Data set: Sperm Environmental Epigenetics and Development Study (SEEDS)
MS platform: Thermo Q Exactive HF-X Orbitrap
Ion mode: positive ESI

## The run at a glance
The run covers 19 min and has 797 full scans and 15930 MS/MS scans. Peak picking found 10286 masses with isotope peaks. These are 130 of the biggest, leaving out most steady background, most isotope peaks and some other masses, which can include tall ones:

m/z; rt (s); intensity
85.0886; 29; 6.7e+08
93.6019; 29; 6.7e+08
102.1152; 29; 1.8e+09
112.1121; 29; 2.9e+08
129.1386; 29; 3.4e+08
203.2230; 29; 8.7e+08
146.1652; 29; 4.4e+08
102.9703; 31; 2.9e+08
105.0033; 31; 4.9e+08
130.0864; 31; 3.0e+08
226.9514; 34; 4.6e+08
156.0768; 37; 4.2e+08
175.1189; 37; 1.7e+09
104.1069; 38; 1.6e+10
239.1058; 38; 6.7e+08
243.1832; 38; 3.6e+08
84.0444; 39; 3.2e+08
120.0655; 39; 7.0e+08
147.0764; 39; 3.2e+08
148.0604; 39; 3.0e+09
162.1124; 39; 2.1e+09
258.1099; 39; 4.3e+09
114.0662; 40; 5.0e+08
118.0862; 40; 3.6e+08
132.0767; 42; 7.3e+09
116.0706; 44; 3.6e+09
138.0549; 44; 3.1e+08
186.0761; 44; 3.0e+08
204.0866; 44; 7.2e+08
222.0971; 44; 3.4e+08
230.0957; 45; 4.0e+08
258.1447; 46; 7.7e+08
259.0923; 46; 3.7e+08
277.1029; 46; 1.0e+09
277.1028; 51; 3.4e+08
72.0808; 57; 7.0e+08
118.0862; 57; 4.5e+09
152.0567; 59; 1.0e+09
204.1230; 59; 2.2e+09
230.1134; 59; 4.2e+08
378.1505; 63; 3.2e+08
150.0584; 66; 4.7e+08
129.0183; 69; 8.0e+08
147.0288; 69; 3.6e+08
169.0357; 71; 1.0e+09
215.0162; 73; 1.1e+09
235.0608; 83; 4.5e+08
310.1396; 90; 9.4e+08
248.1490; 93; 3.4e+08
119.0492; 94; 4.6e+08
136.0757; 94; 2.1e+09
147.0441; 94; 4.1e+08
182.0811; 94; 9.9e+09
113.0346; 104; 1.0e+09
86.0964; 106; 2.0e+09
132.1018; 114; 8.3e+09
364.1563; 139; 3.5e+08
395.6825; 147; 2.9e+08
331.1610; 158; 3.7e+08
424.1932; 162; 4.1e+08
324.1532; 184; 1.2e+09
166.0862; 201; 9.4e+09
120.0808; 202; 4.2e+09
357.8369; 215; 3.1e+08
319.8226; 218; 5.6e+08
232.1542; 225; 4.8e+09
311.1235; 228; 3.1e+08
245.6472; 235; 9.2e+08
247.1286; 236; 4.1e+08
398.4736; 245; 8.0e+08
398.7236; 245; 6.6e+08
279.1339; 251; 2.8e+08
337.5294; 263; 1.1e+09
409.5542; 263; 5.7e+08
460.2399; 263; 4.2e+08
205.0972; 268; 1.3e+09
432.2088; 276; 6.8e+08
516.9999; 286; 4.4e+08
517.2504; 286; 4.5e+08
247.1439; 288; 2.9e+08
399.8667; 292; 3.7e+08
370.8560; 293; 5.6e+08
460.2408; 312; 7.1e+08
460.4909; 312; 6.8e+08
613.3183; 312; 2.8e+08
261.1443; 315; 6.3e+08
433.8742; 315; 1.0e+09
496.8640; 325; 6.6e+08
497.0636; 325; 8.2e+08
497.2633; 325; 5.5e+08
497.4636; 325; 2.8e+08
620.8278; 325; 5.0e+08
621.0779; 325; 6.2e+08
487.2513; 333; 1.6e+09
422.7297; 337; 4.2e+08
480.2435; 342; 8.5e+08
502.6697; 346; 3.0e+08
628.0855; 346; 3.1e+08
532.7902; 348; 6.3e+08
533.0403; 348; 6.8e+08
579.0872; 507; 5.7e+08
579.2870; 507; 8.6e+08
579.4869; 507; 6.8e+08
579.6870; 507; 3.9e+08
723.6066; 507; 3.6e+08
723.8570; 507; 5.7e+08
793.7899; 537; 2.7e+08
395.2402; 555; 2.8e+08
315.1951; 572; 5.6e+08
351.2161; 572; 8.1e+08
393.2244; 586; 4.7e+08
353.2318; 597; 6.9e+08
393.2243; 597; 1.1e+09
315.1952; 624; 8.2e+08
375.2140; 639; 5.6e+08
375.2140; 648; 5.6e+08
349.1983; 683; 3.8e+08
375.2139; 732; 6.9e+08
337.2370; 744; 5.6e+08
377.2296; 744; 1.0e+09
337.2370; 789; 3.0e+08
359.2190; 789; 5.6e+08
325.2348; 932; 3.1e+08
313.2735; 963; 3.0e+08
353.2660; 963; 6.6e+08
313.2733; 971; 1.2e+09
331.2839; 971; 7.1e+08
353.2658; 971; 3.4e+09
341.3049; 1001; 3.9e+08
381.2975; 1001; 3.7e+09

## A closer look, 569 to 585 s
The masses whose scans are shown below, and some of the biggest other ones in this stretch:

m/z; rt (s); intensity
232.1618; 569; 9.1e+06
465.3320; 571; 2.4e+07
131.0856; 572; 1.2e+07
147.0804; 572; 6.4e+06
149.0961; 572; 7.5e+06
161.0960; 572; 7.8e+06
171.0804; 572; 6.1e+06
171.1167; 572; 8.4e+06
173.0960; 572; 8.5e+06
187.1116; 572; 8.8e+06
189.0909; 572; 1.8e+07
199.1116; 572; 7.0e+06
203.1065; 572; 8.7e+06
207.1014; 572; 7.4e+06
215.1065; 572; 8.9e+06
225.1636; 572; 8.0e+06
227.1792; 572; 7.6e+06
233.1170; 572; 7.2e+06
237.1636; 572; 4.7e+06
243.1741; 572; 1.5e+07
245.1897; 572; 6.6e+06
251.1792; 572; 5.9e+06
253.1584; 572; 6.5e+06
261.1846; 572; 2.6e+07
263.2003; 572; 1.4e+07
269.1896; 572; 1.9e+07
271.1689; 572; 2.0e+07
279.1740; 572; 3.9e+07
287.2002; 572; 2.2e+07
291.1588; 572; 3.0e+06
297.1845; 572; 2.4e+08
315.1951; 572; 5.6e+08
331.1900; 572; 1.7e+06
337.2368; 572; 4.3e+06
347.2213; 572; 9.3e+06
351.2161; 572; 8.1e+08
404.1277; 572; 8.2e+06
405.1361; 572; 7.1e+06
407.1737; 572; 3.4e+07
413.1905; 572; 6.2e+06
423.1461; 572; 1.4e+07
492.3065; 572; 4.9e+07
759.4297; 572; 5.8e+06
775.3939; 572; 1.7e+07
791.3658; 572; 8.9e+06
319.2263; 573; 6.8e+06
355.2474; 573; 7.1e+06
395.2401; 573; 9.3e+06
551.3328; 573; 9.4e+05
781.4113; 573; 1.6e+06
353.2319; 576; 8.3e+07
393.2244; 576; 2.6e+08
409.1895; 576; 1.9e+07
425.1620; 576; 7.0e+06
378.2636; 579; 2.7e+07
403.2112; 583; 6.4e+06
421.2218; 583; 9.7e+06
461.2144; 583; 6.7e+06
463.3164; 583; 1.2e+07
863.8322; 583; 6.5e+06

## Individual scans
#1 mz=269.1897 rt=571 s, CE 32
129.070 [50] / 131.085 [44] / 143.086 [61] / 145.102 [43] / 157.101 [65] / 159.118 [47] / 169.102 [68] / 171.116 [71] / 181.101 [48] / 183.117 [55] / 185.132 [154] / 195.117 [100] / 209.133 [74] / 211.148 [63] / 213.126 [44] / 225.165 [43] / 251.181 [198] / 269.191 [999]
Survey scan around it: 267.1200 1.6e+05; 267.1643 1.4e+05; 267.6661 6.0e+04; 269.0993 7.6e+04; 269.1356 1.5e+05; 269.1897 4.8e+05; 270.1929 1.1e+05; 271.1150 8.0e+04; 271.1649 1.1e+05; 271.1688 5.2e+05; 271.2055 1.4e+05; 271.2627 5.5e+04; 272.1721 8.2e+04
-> Ion formula C19H25O+; adduct and structure open. Confidence 1.00. Likely class: Steroids and steroid derivatives.
Annotated peaks:
  269.191: C19H25O+ precursor
  225.165: C17H21+ (loss of C2H4O)
  211.148: C16H19+ (loss of C3H6O)
  209.133: C16H17+ (loss of C3H8O)
  195.117: C15H15+ (loss of C4H10O)
  185.132: C14H17+ (loss of C5H8O)
  183.117: C14H15+ (loss of C5H10O)
  181.101: C14H13+ (loss of C5H12O)
  171.116: C13H15+ (loss of C6H10O)
  169.102: C13H13+ (loss of C6H12O)
  159.118: C12H15+ (loss of C7H10O)
  157.101: C12H13+ (loss of C7H12O)
  145.102: C11H13+ (loss of C8H12O)
  143.086: C11H11+ (loss of C8H14O)
  131.085: C10H11+ (loss of C9H14O)
  129.070: C10H9+ (loss of C9H16O)
Ranked candidates:
  CC12CCC(O)CC1=CCC1=C2CCC2(C)C(=O)CCC12 as [M+H-H2O]+ (14%)
  CC12CCC3C(C=CC4=CC=CCC43C)C1CCC2=O as [M+H]+ (13%)
  none of these (73%)

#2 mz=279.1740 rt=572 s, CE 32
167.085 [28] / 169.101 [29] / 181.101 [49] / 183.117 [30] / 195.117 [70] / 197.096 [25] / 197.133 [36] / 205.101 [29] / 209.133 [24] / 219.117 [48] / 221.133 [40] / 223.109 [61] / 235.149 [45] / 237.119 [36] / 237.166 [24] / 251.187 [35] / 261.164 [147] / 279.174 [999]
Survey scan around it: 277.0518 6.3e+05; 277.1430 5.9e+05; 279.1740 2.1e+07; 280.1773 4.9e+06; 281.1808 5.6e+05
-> Tentatively the lipid FA 20:8 (C20H24O2, [M+H-H2O]+). Confidence 0.54.
Annotated peaks:
  279.174: C20H23O+ precursor
  261.164: C20H21+ (loss of H2O)
  235.149: C18H19+ (loss of C2H4O)
  221.133: C17H17+ (loss of C3H6O)
  219.117: C17H15+ (loss of C3H8O)
  209.133: C16H17+ (loss of C4H6O)
  205.101: C16H13+ (loss of C4H10O)
  197.133: C15H17+ (loss of C5H6O)
  197.096: C14H13O+ (loss of C6H10)
  195.117: C15H15+ (loss of C5H8O)
  183.117: C14H15+ (loss of C6H8O)
  181.101: C14H13+ (loss of C6H10O)
  169.101: C13H13+ (loss of C7H10O)

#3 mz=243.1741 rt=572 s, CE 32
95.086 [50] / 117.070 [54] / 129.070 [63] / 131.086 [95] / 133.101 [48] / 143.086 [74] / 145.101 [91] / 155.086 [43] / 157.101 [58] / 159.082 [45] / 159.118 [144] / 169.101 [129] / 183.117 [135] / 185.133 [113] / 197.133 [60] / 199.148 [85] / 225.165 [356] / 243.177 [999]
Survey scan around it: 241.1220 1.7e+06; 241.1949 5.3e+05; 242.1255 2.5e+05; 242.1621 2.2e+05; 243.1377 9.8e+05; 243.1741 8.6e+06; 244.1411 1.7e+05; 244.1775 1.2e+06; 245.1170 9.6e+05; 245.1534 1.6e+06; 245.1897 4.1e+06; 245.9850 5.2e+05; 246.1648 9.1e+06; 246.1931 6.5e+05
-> Losses from the precursor: H2O to 225.165, C2H6O to 197.133. Fragments with one fitting formula: 169.101 C13H13+, 157.101 C12H13+, 155.086 C12H11+, 145.101 C11H13+, 143.086 C11H11+, 133.101 C10H13+, 131.086 C10H11+, 129.070 C10H9+, 117.070 C9H9+, 95.086 C7H11+. Formula: undetermined. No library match.

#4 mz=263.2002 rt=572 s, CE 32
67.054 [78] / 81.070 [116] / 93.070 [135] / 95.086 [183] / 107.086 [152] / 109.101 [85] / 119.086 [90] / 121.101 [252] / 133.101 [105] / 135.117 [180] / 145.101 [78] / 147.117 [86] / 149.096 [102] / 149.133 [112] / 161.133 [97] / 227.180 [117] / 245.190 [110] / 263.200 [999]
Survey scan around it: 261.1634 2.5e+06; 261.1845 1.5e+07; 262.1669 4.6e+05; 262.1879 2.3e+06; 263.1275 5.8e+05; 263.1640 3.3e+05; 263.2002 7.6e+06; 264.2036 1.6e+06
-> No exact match. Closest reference: FA 18:3;O ([M+H-H2O]+ 277.2162), shifted by -14.0157 (-CH2). That gives C17H27O2+. The scaffold is a hypothesis.
Annotated peaks:
  263.200: C17H27O2+ precursor
  245.190: C17H25O+ (loss of H2O)
  227.180: C17H23+ (loss of 2 H2O)
  161.133: C12H17+ (loss of C5H10O2)
  149.133: C11H17+ (loss of C6H10O2)
  149.096: C10H13O+ (loss of C7H14O)
  147.117: C11H15+ (loss of C6H12O2)
  145.101: C11H13+ (loss of C6H14O2)
  135.117: C10H15+ (loss of C7H12O2)
  133.101: C10H13+ (loss of C7H14O2)
  121.101: C9H13+ (loss of C8H14O2)
  119.086: C9H11+ (loss of C8H16O2)
  109.101: C8H13+ (loss of C9H14O2)
  107.086: C8H11+ (loss of C9H16O2)
  95.086: C7H11+ (loss of C10H16O2)
  93.070: C7H9+ (loss of C10H18O2)
  81.070: C6H9+ (loss of C11H18O2)
  67.054: C5H7+ (loss of C12H20O2)

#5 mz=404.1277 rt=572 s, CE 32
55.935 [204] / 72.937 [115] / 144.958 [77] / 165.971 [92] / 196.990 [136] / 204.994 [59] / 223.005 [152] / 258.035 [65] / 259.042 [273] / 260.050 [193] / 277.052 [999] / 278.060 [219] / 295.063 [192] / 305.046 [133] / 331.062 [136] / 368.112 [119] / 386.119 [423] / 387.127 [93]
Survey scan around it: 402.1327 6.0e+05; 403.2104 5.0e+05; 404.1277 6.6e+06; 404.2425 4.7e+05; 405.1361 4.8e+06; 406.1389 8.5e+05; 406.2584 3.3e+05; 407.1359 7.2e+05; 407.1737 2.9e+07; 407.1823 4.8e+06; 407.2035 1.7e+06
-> Reads as iron adduct ion (FeC17H31NO4Cl+). Confidence 0.86.

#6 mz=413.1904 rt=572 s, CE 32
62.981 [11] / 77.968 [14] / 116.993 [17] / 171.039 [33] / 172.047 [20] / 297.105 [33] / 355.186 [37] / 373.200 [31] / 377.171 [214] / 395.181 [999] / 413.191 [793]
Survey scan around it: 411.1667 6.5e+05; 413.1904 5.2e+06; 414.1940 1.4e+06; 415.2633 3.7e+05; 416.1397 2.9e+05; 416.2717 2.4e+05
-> Losses from the precursor: H2O to 395.181. Formula: undetermined. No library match.

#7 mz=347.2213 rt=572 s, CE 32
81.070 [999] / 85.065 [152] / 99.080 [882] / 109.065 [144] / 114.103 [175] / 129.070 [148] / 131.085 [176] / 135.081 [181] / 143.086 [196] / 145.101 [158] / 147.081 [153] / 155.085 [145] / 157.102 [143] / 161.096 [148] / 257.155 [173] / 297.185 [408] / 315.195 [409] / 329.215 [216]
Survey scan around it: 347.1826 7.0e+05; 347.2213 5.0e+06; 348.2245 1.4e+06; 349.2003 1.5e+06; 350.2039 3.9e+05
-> Losses from the precursor: CH4O to 315.195. Candidate ion formulas, none certain: C21H31O4+, score 0.85. Top candidate: [M+H]+ of C21H30O4. If C21H31O4+: assigned product ions: 315.195 C20H27O3+, 297.185 C20H25O2+, 257.155 C17H21O2+, 161.096 C11H13O+, 157.102 C12H13+, 155.085 C12H11+, 147.081 C10H11O+, 145.101 C11H13+, 143.086 C11H11+, 135.081 C9H11O+, 131.085 C10H11+, 129.070 C10H9+, 109.065 C7H9O+, 99.080 C6H11O+, 85.065 C5H9O+, 81.070 C6H9+. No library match. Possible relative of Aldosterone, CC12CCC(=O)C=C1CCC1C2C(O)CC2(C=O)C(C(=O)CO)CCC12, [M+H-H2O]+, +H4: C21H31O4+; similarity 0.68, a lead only.

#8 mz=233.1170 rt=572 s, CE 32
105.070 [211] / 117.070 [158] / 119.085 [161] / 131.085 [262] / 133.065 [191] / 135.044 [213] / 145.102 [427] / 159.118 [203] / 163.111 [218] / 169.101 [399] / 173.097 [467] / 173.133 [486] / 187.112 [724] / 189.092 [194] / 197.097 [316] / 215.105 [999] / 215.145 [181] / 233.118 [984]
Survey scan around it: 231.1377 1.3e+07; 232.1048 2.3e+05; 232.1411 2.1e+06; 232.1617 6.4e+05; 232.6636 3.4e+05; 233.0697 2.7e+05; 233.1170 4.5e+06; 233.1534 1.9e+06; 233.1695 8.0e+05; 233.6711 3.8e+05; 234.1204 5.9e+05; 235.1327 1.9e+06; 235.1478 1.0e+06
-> Ion formula C14H17O3+; adduct and structure open. Confidence 1.00.
Annotated peaks:
  233.118: C14H17O3+ precursor
  197.097: C14H13O+ (loss of 2 H2O)
  189.092: C12H13O2+ (loss of C2H4O)
  187.112: C13H15O+ (loss of CH2O2)
  173.097: C12H13O+ (loss of C2H4O2)
  169.101: C13H13+ (loss of CH2O2 + H2O)
  163.111: C11H15O+ (loss of C3H2O2)
  159.118: C12H15+ (loss of C2H2O3)
  145.102: C11H13+ (loss of C3H4O3)
  135.044: C8H7O2+ (loss of C6H10O)
  133.065: C9H9O+ (loss of C5H8O2)
  131.085: C10H11+ (loss of C4H6O3)
  119.085: C9H11+ (loss of C5H6O3)
  117.070: C9H9+ (loss of C5H8O3)
  105.070: C8H9+ (loss of C6H8O3)

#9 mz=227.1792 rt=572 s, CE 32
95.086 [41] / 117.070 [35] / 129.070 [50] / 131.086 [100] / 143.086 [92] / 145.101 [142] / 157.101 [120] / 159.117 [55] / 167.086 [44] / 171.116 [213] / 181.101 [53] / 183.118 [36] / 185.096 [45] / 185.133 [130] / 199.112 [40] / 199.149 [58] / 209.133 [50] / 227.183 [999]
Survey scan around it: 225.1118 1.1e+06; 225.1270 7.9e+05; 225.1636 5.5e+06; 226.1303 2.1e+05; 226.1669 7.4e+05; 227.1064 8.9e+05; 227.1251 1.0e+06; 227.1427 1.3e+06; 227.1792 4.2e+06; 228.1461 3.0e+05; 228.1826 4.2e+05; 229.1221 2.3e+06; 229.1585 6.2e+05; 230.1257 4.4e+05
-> Elutes with scan 4, which has this ion among its fragments, so it may be a piece formed before the scan. From this scan alone: Losses from the precursor: C3H6 to 185.133, C4H8 to 171.116, C5H8 to 159.117. Candidate ion formulas, none certain: C17H23+, score 0.58. If C17H23+: assigned ions: 185.133 C14H17+, 183.118 C14H15+, 171.116 C13H15+, 159.117 C12H15+, 157.101 C12H13+, 145.101 C11H13+, 143.086 C11H11+, 131.086 C10H11+, 129.070 C10H9+, 117.070 C9H9+, 95.086 C7H11+. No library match.

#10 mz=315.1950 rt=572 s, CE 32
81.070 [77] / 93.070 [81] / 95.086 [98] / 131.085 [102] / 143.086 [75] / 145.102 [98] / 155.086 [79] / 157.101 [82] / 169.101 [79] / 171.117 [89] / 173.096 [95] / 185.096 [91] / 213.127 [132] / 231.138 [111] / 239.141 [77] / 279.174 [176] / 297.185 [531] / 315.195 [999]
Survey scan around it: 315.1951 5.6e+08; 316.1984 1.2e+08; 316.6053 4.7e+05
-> Ion formula C20H27O3+; adduct and structure open. Confidence 1.00.
Annotated peaks:
  315.195: C20H27O3+ precursor
  297.185: C20H25O2+ (loss of H2O)
  279.174: C20H23O+ (loss of 2 H2O)
  231.138: C15H19O2+ (loss of C5H8O)
  213.127: C15H17O+ (loss of C5H10O2)
  185.096: C13H13O+ (loss of C7H14O2)
  173.096: C12H13O+ (loss of C8H14O2)
  171.117: C13H15+ (loss of C7H12O3)
  169.101: C13H13+ (loss of C7H14O3)
  157.101: C12H13+ (loss of C8H14O3)
  155.086: C12H11+ (loss of C8H16O3)
  145.102: C11H13+ (loss of C9H14O3)
  143.086: C11H11+ (loss of C9H16O3)
  131.085: C10H11+ (loss of C10H16O3)
  95.086: C7H11+
  93.070: C7H9+
  81.070: C6H9+

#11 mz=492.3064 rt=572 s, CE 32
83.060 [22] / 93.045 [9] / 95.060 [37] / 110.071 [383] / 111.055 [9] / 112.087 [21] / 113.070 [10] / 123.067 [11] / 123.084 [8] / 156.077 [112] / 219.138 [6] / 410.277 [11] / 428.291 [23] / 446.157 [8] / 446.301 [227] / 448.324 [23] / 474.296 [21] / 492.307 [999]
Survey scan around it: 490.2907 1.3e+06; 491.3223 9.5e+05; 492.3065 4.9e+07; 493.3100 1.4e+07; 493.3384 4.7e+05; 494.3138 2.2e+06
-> Likely formula C26H41N3O6 ([M+H]+, ion C26H42N3O6+). Confidence 0.81. Likely class: Carboxylic acids and derivatives.
Annotated peaks:
  492.307: C26H42N3O6+ precursor
  474.296: C26H40N3O5+ (loss of H2O)
  446.301: C25H40N3O4+ (loss of CH2O2)
  428.291: C25H38N3O3+ (loss of CH2O2 + H2O)
  156.077: C6H10N3O2+
  112.087: C5H10N3+
  110.071: C5H8N3+
  95.060: C5H7N2+
  83.060: C4H7N2+
Ranked candidates for C26H41N3O6 [M+H]+:
  CCCCCC(O)C=CC1C(O)CC(=O)C1CCCCCCC(=O)NC(Cc1cnc[nH]1)C(=O)O (in silico) (13%)
  CCCCCC(O)C=CC1C2CC(OO2)C1CCCCCCC(=O)NC(Cc1cnc[nH]1)C(=O)O (in silico) (3%)
  none of these (84%)

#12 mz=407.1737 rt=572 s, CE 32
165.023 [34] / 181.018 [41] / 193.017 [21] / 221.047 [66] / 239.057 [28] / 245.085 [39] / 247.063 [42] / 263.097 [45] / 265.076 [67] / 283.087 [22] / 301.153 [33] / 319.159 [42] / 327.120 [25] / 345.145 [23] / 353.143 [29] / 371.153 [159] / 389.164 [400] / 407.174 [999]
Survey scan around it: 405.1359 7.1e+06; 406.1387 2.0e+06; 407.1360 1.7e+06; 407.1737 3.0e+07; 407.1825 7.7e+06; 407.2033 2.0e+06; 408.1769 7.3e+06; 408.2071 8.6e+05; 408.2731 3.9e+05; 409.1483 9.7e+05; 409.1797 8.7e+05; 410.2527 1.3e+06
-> Losses from the precursor: H2O to 389.164, 2 H2O to 371.153. Formula: undetermined. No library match.

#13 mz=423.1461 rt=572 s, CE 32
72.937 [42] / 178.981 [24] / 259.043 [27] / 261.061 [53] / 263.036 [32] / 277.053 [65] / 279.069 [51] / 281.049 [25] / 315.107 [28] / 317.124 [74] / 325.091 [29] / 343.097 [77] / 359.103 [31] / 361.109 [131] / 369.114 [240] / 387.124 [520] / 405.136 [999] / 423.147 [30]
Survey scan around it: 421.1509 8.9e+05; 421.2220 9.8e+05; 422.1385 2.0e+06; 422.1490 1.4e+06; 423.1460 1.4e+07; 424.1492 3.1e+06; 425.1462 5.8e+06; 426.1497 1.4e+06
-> Losses from the precursor: H2O to 405.136, 2 H2O to 387.124, 3 H2O to 369.114. Formula: undetermined. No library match.

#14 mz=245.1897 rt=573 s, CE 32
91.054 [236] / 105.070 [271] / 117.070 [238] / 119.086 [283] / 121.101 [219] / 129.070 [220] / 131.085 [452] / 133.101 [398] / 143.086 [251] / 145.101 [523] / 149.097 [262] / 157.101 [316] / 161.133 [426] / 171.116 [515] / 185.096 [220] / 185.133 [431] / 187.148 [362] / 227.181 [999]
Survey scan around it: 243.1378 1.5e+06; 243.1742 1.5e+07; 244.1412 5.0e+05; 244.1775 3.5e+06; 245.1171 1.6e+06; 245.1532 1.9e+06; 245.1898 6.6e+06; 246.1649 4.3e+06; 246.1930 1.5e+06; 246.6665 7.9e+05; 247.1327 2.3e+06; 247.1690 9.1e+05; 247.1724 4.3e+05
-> Fragments with one fitting formula: 171.116 C13H15+, 161.133 C12H17+, 157.101 C12H13+, 149.097 C10H13O+, 145.101 C11H13+, 143.086 C11H11+, 133.101 C10H13+, 131.085 C10H11+, 129.070 C10H9+, 121.101 C9H13+, 119.086 C9H11+, 117.070 C9H9+, 105.070 C8H9+, 91.054 C7H7+. Commonly read as 91.054 (benzyl or tropylium), though other structures fit. Formula: undetermined. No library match.

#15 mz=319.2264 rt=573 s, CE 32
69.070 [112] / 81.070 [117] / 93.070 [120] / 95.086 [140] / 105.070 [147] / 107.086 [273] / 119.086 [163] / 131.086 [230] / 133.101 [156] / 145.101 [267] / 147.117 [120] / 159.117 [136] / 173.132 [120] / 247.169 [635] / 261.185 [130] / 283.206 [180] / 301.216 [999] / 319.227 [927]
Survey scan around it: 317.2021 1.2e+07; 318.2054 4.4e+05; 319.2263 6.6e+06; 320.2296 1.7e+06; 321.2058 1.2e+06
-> Ion formula C20H31O3+; adduct and structure open. Confidence 1.00.
Annotated peaks:
  319.227: C20H31O3+ precursor
  301.216: C20H29O2+ (loss of H2O)
  283.206: C20H27O+ (loss of 2 H2O)
  261.185: C17H25O2+ (loss of C3H6O)
  247.169: C16H23O2+ (loss of C4H8O)
  173.132: C13H17+ (loss of C7H14O3)
  159.117: C12H15+ (loss of C8H16O3)
  147.117: C11H15+ (loss of C9H16O3)
  145.101: C11H13+ (loss of C9H18O3)
  133.101: C10H13+ (loss of C10H18O3)
  131.086: C10H11+ (loss of C10H20O3)
  119.086: C9H11+
  107.086: C8H11+
  105.070: C8H9+
  95.086: C7H11+
  93.070: C7H9+
  81.070: C6H9+
  69.070: C5H9+

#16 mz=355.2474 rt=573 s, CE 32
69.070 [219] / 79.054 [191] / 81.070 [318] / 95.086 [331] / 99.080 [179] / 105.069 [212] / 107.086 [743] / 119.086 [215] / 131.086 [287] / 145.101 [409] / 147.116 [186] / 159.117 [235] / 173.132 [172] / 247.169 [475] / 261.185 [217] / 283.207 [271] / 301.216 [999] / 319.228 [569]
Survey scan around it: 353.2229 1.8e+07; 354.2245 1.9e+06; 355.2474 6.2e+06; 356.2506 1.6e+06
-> Ion formula C20H35O5+; adduct and structure open. Confidence 1.00.
Annotated peaks:
  319.228: C20H31O3+ (loss of 2 H2O)
  301.216: C20H29O2+ (loss of 3 H2O)
  261.185: C17H25O2+
  173.132: C13H17+
  159.117: C12H15+
  147.116: C11H15+
  145.101: C11H13+
  131.086: C10H11+
  119.086: C9H11+
  107.086: C8H11+
  105.069: C8H9+
  99.080: C6H11O+
  95.086: C7H11+
  81.070: C6H9+
  79.054: C6H7+
  69.070: C5H9+
Ranked candidates for C20H34O5 [M+H]+:
  CC1CCC2(CO)C(C(=O)O)=CCCC2C1(C)CCC(CO)CCO (6%)
  dinoprost, CCCCCC(O)C=CC1C(O)CC(O)C1CC=CCCCC(=O)O (5%)
  none of these (89%)

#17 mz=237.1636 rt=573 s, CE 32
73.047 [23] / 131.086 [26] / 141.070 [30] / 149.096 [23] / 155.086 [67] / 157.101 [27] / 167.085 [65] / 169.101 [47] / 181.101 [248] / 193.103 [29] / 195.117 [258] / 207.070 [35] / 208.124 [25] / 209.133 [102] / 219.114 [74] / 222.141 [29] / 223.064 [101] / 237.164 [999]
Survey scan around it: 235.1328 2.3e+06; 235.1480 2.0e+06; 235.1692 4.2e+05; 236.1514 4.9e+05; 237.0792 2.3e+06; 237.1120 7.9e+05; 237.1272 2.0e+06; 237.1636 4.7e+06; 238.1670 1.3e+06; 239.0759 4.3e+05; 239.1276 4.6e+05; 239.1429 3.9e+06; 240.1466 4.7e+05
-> Ion formula C18H21+; adduct and structure open. Confidence 0.93.
Annotated peaks:
  237.164: C18H21+ precursor
  222.141: C17H18+•
  209.133: C16H17+ (loss of C2H4)
  195.117: C15H15+ (loss of C3H6)
  181.101: C14H13+ (loss of C4H8)
  169.101: C13H13+ (loss of C5H8)
  167.085: C13H11+ (loss of C5H10)
  157.101: C12H13+ (loss of C6H8)
  155.086: C12H11+ (loss of C6H10)
  141.070: C11H9+ (loss of C7H12)
  131.086: C10H11+ (loss of C8H10)

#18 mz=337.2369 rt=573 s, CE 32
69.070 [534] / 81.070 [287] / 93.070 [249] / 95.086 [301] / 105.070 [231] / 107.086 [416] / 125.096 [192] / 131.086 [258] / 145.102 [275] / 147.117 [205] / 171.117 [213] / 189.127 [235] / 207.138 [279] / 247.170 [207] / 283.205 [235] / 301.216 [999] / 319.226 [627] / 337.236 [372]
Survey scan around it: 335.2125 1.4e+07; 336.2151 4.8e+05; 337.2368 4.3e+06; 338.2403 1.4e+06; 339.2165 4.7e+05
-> Ion formula C20H33O4+; adduct and structure open. Confidence 1.00.
Annotated peaks:
  337.236: C20H33O4+ precursor
  319.226: C20H31O3+ (loss of H2O)
  301.216: C20H29O2+ (loss of 2 H2O)
  283.205: C20H27O+ (loss of 3 H2O)
  247.170: C16H23O2+ (loss of C4H10O2)
  207.138: C13H19O2+ (loss of C7H14O2)
  189.127: C13H17O+ (loss of C7H16O3)
  171.117: C13H15+
  147.117: C11H15+ (loss of C9H18O4)
  145.102: C11H13+ (loss of C9H20O4)
  131.086: C10H11+
  125.096: C8H13O+
  107.086: C8H11+
  105.070: C8H9+
  95.086: C7H11+
  93.070: C7H9+
  81.070: C6H9+
  69.070: C5H9+

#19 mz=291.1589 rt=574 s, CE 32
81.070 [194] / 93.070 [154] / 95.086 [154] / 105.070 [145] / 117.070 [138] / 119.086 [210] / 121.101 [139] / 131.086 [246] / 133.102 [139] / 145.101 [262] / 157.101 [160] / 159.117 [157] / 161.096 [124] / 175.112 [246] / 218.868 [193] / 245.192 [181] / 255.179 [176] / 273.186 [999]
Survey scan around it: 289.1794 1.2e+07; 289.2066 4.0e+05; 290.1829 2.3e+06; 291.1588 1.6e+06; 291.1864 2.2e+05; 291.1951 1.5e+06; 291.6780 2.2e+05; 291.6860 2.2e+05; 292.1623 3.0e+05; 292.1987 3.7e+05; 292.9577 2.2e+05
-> Tentative composition C17H23O4+. Confidence 0.84. The spectrum may be mixed.
Annotated peaks:
  175.112: C12H15O+ (loss of C5H8O3)
  161.096: C11H13O+ (loss of C6H10O3)
  159.117: C12H15+ (loss of C5H8O4)
  157.101: C12H13+ (loss of C5H10O4)
  145.101: C11H13+ (loss of C6H10O4)
  133.102: C10H13+ (loss of C7H10O4)
  131.086: C10H11+ (loss of C7H12O4)
  121.101: C9H13+ (loss of C8H10O4)
  119.086: C9H11+ (loss of C8H12O4)
  117.070: C9H9+ (loss of C8H14O4)
  105.070: C8H9+ (loss of C9H14O4)
  95.086: C7H11+ (loss of C10H12O4)
  93.070: C7H9+ (loss of C10H14O4)
  81.070: C6H9+

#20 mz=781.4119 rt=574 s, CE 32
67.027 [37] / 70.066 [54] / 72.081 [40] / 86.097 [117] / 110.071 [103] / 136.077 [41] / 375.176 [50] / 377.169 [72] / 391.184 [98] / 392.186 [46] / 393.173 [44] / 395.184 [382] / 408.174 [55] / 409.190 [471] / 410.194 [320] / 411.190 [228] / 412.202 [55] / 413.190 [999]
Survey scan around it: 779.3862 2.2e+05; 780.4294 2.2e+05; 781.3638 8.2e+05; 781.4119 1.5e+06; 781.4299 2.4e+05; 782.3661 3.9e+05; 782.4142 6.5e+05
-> Fragments with one fitting formula: 110.071 C5H8N3+, 86.097 C5H12N+. Formula: undetermined. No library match.

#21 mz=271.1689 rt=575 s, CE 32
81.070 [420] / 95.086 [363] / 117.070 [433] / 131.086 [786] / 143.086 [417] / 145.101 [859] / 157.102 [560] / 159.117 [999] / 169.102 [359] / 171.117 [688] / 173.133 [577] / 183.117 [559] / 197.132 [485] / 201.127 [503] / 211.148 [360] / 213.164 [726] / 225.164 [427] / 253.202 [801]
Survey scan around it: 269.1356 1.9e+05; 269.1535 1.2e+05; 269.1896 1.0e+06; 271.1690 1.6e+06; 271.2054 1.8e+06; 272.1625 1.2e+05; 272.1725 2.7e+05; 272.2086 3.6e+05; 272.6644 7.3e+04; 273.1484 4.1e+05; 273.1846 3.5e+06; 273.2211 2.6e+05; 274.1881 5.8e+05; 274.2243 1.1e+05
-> Ion formula C18H23O2+; adduct and structure open. Confidence 0.99.
Annotated peaks:
  225.164: C17H21+ (loss of CH2O2)
  213.164: C16H21+ (loss of C2H2O2)
  211.148: C16H19+ (loss of C2H4O2)
  201.127: C14H17O+ (loss of C4H6O)
  197.132: C15H17+ (loss of C3H6O2)
  183.117: C14H15+ (loss of C4H8O2)
  173.133: C13H17+ (loss of C5H6O2)
  171.117: C13H15+ (loss of C5H8O2)
  169.102: C13H13+ (loss of C5H10O2)
  159.117: C12H15+ (loss of C6H8O2)
  157.102: C12H13+ (loss of C6H10O2)
  145.101: C11H13+ (loss of C7H10O2)
  143.086: C11H11+ (loss of C7H12O2)
  131.086: C10H11+ (loss of C8H12O2)
  117.070: C9H9+ (loss of C9H14O2)
  95.086: C7H11+ (loss of C11H12O2)
  81.070: C6H9+ (loss of C12H14O2)

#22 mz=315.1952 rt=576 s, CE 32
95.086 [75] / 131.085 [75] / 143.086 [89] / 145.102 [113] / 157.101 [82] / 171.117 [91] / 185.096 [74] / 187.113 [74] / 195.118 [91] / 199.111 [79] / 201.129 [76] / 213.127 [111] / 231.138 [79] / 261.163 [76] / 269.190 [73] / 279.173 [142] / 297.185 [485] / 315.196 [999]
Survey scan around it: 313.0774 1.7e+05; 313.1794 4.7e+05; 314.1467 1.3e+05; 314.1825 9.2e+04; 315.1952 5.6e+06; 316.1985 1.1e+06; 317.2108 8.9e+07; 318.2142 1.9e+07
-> Level 3: related to the [M+H-2H2O]+ ion of Prostaglandin E2, CCCCCC(O)C=CC1C(O)CC(=O)C1CC=CCCCC(=O)O, with -H2 (-2.0157 Da). That gives C20H27O3+. The scaffold is a hypothesis.
Annotated peaks:
  315.196: C20H27O3+ precursor
  297.185: C20H25O2+ (loss of H2O)
  269.190: C19H25O+ (loss of CH2O2)
  213.127: C15H17O+ (loss of C5H10O2)
  199.111: C14H15O+ (loss of C6H12O2)
  185.096: C13H13O+ (loss of C7H14O2)
  157.101: C12H13+ (loss of C8H14O3)
  145.102: C11H13+ (loss of C9H14O3)
  143.086: C11H11+ (loss of C9H16O3)
  131.085: C10H11+ (loss of C10H16O3)
  95.086: C7H11+

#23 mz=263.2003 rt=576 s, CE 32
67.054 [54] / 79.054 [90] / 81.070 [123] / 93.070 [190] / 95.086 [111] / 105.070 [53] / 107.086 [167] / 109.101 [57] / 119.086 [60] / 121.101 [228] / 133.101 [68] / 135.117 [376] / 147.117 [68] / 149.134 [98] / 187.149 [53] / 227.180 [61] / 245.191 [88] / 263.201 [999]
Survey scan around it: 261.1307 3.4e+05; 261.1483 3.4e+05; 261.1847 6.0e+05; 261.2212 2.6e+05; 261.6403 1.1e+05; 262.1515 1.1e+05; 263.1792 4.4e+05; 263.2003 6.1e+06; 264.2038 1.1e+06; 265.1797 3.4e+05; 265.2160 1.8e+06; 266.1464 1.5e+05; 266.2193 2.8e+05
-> Ion formula C17H27O2+; adduct and structure open. Confidence 1.00.
Annotated peaks:
  263.201: C17H27O2+ precursor
  227.180: C17H23+ (loss of 2 H2O)
  187.149: C14H19+ (loss of C3H8O2)
  147.117: C11H15+ (loss of C6H12O2)
  135.117: C10H15+ (loss of C7H12O2)
  133.101: C10H13+ (loss of C7H14O2)
  121.101: C9H13+ (loss of C8H14O2)
  119.086: C9H11+ (loss of C8H16O2)
  109.101: C8H13+ (loss of C9H14O2)
  107.086: C8H11+ (loss of C9H16O2)
  105.070: C8H9+ (loss of C9H18O2)
  95.086: C7H11+ (loss of C10H16O2)
  93.070: C7H9+ (loss of C10H18O2)
  81.070: C6H9+ (loss of C11H18O2)
  79.054: C6H7+ (loss of C11H20O2)
  67.054: C5H7+ (loss of C12H20O2)

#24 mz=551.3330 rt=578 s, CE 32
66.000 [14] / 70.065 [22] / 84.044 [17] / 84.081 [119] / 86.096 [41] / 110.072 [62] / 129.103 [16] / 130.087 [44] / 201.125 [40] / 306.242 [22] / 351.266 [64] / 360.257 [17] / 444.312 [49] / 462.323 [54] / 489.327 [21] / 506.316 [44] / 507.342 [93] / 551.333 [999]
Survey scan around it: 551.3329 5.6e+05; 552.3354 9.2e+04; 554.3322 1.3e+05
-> Fragments with one fitting formula: 130.087 C6H12NO2+, 129.103 C6H13N2O+, 86.096 C5H12N+, 84.081 C5H10N+, 84.044 C4H6NO+, 70.065 C4H8N+. Commonly read as 86.096 (leucine or isoleucine immonium), 84.081 (lysine or pipecolate immonium), 70.065 (proline immonium), though other structures fit. Formula: undetermined. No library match.

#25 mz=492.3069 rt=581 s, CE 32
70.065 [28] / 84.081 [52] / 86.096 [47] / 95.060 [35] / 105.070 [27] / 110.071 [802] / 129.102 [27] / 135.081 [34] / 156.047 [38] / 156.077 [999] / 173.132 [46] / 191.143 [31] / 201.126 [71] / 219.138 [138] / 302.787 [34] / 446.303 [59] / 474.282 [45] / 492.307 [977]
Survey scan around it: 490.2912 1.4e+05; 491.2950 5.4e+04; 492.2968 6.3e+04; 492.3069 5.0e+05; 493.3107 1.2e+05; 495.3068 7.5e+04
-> Likely formula C26H41N3O6 ([M+H]+, ion C26H42N3O6+). Confidence 0.78.
Annotated peaks:
  492.307: C26H42N3O6+ precursor
  446.303: C25H40N3O4+ (loss of CH2O2)
  219.138: C14H19O2+
  173.132: C13H17+
  156.077: C6H10N3O2+
  110.071: C5H8N3+
  86.096: C5H12N+
  84.081: C5H10N+
Ranked candidates for C26H41N3O6 [M+H]+:
  CCCCCC(O)C=CC1C(O)CC(=O)C1CCCCCCC(=O)NC(Cc1cnc[nH]1)C(=O)O (in silico) (17%)
  none of these (83%)

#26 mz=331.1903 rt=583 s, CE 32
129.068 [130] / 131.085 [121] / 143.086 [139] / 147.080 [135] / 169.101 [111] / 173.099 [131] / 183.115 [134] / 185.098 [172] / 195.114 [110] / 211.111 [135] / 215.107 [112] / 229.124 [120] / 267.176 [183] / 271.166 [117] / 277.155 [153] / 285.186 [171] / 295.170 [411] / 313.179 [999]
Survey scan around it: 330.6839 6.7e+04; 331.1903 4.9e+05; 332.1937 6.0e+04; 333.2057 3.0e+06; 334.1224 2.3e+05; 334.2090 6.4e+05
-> Losses from the precursor: H2O to 313.179, 2 H2O to 295.170, CH2O2 to 285.186. Candidate ion formulas, none certain: C20H27O4+, score 0.93. If C20H27O4+: assigned ions: 313.179 C20H25O3+, 295.170 C20H23O2+, 285.186 C19H25O2+, 215.107 C14H15O2+, 169.101 C13H13+, 147.080 C10H11O+, 143.086 C11H11+, 131.085 C10H11+. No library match.

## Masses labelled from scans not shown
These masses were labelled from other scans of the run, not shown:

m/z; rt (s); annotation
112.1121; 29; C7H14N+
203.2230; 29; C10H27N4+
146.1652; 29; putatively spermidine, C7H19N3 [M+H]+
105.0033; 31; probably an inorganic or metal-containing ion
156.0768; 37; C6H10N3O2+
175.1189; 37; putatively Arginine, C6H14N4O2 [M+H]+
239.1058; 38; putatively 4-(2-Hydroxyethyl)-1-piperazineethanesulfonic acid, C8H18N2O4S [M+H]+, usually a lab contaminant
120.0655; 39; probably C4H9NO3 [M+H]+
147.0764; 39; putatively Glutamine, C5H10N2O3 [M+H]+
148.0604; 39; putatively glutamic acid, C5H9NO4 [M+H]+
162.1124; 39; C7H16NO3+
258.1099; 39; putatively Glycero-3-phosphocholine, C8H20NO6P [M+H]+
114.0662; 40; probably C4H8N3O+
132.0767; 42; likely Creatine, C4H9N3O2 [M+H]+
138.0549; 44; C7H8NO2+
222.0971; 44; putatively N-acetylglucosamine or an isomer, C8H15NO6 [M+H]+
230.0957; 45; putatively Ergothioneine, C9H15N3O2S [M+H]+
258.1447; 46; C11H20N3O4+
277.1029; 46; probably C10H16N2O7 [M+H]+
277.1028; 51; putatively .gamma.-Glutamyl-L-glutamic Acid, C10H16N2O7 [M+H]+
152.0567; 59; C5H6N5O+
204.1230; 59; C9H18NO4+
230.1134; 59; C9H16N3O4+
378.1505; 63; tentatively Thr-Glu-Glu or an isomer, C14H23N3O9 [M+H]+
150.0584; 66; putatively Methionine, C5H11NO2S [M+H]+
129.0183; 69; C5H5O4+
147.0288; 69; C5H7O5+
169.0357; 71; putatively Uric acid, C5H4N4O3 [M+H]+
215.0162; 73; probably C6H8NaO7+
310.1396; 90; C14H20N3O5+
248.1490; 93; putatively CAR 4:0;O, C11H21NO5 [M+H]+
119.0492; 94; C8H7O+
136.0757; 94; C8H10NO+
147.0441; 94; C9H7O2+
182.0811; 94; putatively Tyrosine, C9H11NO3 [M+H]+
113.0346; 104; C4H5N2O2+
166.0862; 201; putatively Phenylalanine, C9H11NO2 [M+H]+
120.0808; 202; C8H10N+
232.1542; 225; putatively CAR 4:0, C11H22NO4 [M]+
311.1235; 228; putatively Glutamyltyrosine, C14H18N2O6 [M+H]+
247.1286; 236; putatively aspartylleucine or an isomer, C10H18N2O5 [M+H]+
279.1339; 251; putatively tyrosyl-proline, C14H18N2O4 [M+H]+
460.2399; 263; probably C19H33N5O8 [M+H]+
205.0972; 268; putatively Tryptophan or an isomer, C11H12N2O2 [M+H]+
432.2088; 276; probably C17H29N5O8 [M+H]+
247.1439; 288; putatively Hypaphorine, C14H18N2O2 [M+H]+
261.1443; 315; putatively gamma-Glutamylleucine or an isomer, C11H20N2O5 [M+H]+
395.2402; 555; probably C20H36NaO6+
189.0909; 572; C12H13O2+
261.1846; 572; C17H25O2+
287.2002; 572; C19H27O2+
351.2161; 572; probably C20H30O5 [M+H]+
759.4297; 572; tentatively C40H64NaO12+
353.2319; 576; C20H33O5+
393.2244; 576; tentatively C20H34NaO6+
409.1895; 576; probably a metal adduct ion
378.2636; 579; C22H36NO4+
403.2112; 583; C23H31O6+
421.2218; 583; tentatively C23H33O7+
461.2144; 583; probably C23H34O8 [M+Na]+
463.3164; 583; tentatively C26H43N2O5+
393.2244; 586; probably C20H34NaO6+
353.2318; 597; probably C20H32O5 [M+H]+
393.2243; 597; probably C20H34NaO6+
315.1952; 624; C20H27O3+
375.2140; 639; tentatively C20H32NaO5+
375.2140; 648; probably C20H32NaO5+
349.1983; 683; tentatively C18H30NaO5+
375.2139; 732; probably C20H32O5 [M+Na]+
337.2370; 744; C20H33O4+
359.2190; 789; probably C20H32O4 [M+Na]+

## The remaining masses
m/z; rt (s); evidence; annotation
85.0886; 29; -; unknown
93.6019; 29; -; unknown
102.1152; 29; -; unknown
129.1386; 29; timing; probably [M+H-NH3]+ of the molecule that gives 146.1652 (putatively spermidine)
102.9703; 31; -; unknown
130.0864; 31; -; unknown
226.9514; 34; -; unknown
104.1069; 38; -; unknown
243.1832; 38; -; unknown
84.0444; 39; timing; probably [M+H-2H2O]+ of the molecule that gives 120.0655 (C4H9NO3)
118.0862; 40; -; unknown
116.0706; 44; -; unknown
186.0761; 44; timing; probably [M+H-2H2O]+ of the molecule that gives 222.0971 (putatively N-acetylglucosamine or an isomer)
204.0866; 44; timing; probably [M+H-H2O]+ of the molecule that gives 222.0971 (putatively N-acetylglucosamine or an isomer)
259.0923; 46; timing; probably [M+H-H2O]+ of the molecule that gives 277.1029 (C10H16N2O7)
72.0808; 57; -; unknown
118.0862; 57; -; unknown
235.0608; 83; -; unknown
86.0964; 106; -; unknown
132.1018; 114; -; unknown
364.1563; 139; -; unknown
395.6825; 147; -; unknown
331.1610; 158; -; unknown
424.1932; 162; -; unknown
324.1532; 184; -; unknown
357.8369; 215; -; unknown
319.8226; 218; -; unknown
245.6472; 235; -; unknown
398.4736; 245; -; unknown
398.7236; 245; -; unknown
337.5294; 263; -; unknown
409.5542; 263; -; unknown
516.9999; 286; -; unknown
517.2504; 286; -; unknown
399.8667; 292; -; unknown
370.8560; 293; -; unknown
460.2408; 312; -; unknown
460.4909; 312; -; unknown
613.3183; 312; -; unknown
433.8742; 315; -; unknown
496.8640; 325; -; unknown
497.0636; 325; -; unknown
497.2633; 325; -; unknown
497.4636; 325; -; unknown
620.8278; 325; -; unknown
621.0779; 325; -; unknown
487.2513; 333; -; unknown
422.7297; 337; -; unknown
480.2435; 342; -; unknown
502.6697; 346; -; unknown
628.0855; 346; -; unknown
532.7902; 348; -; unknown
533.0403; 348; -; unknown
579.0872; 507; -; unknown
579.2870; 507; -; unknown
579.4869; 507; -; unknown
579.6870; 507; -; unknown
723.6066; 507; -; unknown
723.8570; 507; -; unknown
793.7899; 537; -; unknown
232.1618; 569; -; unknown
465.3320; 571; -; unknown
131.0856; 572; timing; probably an in-source fragment of the molecule that gives 355.2474 (C20H35O5+)
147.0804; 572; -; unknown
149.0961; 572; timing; probably an in-source fragment of the molecule that gives 263.2003 (C17H27O2+)
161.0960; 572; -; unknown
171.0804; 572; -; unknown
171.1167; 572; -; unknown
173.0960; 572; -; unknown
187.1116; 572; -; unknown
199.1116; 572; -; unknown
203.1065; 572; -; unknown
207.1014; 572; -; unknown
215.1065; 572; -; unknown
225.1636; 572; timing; probably [M+H-2H2O]+ of the molecule that gives 261.1846 (C17H24O2)
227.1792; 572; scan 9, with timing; probably an in-source fragment of the molecule that gives 263.2003 (C17H27O2+)
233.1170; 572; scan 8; C14H17O3+
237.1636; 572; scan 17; C18H21+
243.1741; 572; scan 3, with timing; probably [M+H-H2O]+ of the molecule that gives 261.1846 (C17H24O2)
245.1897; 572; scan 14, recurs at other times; unknown (perhaps background, or a peak's tail)
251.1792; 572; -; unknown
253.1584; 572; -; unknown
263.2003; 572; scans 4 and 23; C17H27O2+
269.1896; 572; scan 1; C19H25O+
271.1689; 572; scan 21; C18H23O2+
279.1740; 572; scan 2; tentatively FA 20:8, C20H24O2 [M+H-H2O]+
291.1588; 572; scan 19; tentatively C17H23O4+ (the spectrum may be mixed)
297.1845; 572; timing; probably [M+H]+ of the molecule that gives 279.1740 (tentatively FA 20:8)
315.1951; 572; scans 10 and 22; C20H27O3+
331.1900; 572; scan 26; unknown
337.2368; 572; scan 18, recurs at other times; C20H33O4+ (perhaps background, or a peak's tail)
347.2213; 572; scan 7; unknown
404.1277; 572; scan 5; probably an iron adduct ion
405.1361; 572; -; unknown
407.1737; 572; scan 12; unknown
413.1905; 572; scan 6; unknown
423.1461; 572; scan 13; unknown
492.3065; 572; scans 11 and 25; probably C26H41N3O6 [M+H]+
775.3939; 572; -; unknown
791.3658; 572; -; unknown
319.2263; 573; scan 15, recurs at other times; C20H31O3+ (perhaps background, or a peak's tail)
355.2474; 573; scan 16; C20H35O5+
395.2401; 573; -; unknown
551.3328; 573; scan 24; unknown
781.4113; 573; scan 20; unknown
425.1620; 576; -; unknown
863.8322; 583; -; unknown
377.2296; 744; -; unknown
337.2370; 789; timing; probably [M+H]+ of the molecule that gives 359.2190 (C20H32O4)
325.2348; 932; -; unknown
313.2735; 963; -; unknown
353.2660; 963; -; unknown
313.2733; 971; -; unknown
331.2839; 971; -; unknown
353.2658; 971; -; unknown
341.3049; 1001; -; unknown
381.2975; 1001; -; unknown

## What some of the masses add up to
- At 29 s, 2 masses probably come from one molecule, putatively spermidine (C7H19N3): 146.1652 [M+H]+ and 129.1386 [M+H-NH3]+.
- At 39 s, 2 masses probably come from one molecule, C4H9NO3: 120.0655 [M+H]+ and 84.0444 [M+H-2H2O]+.
- At 44 s, 3 masses probably come from one molecule, putatively N-acetylglucosamine or an isomer (C8H15NO6): 222.0971 [M+H]+, 204.0866 [M+H-H2O]+ and 186.0761 [M+H-2H2O]+.
- At 46 s, 2 masses probably come from one molecule, C10H16N2O7: 277.1029 [M+H]+ and 259.0923 [M+H-H2O]+.
- At 572 s, 2 masses probably come from one molecule, tentatively FA 20:8 (C20H24O2): 279.1740 [M+H-H2O]+ and 297.1845 [M+H]+.
- At 572 s, 3 masses probably come from one molecule, C17H24O2: 261.1846 [M+H]+, 243.1741 [M+H-H2O]+ and 225.1636 [M+H-2H2O]+.
- At 789 s, 2 masses probably come from one molecule, C20H32O4: 359.2190 [M+Na]+ and 337.2370 [M+H]+.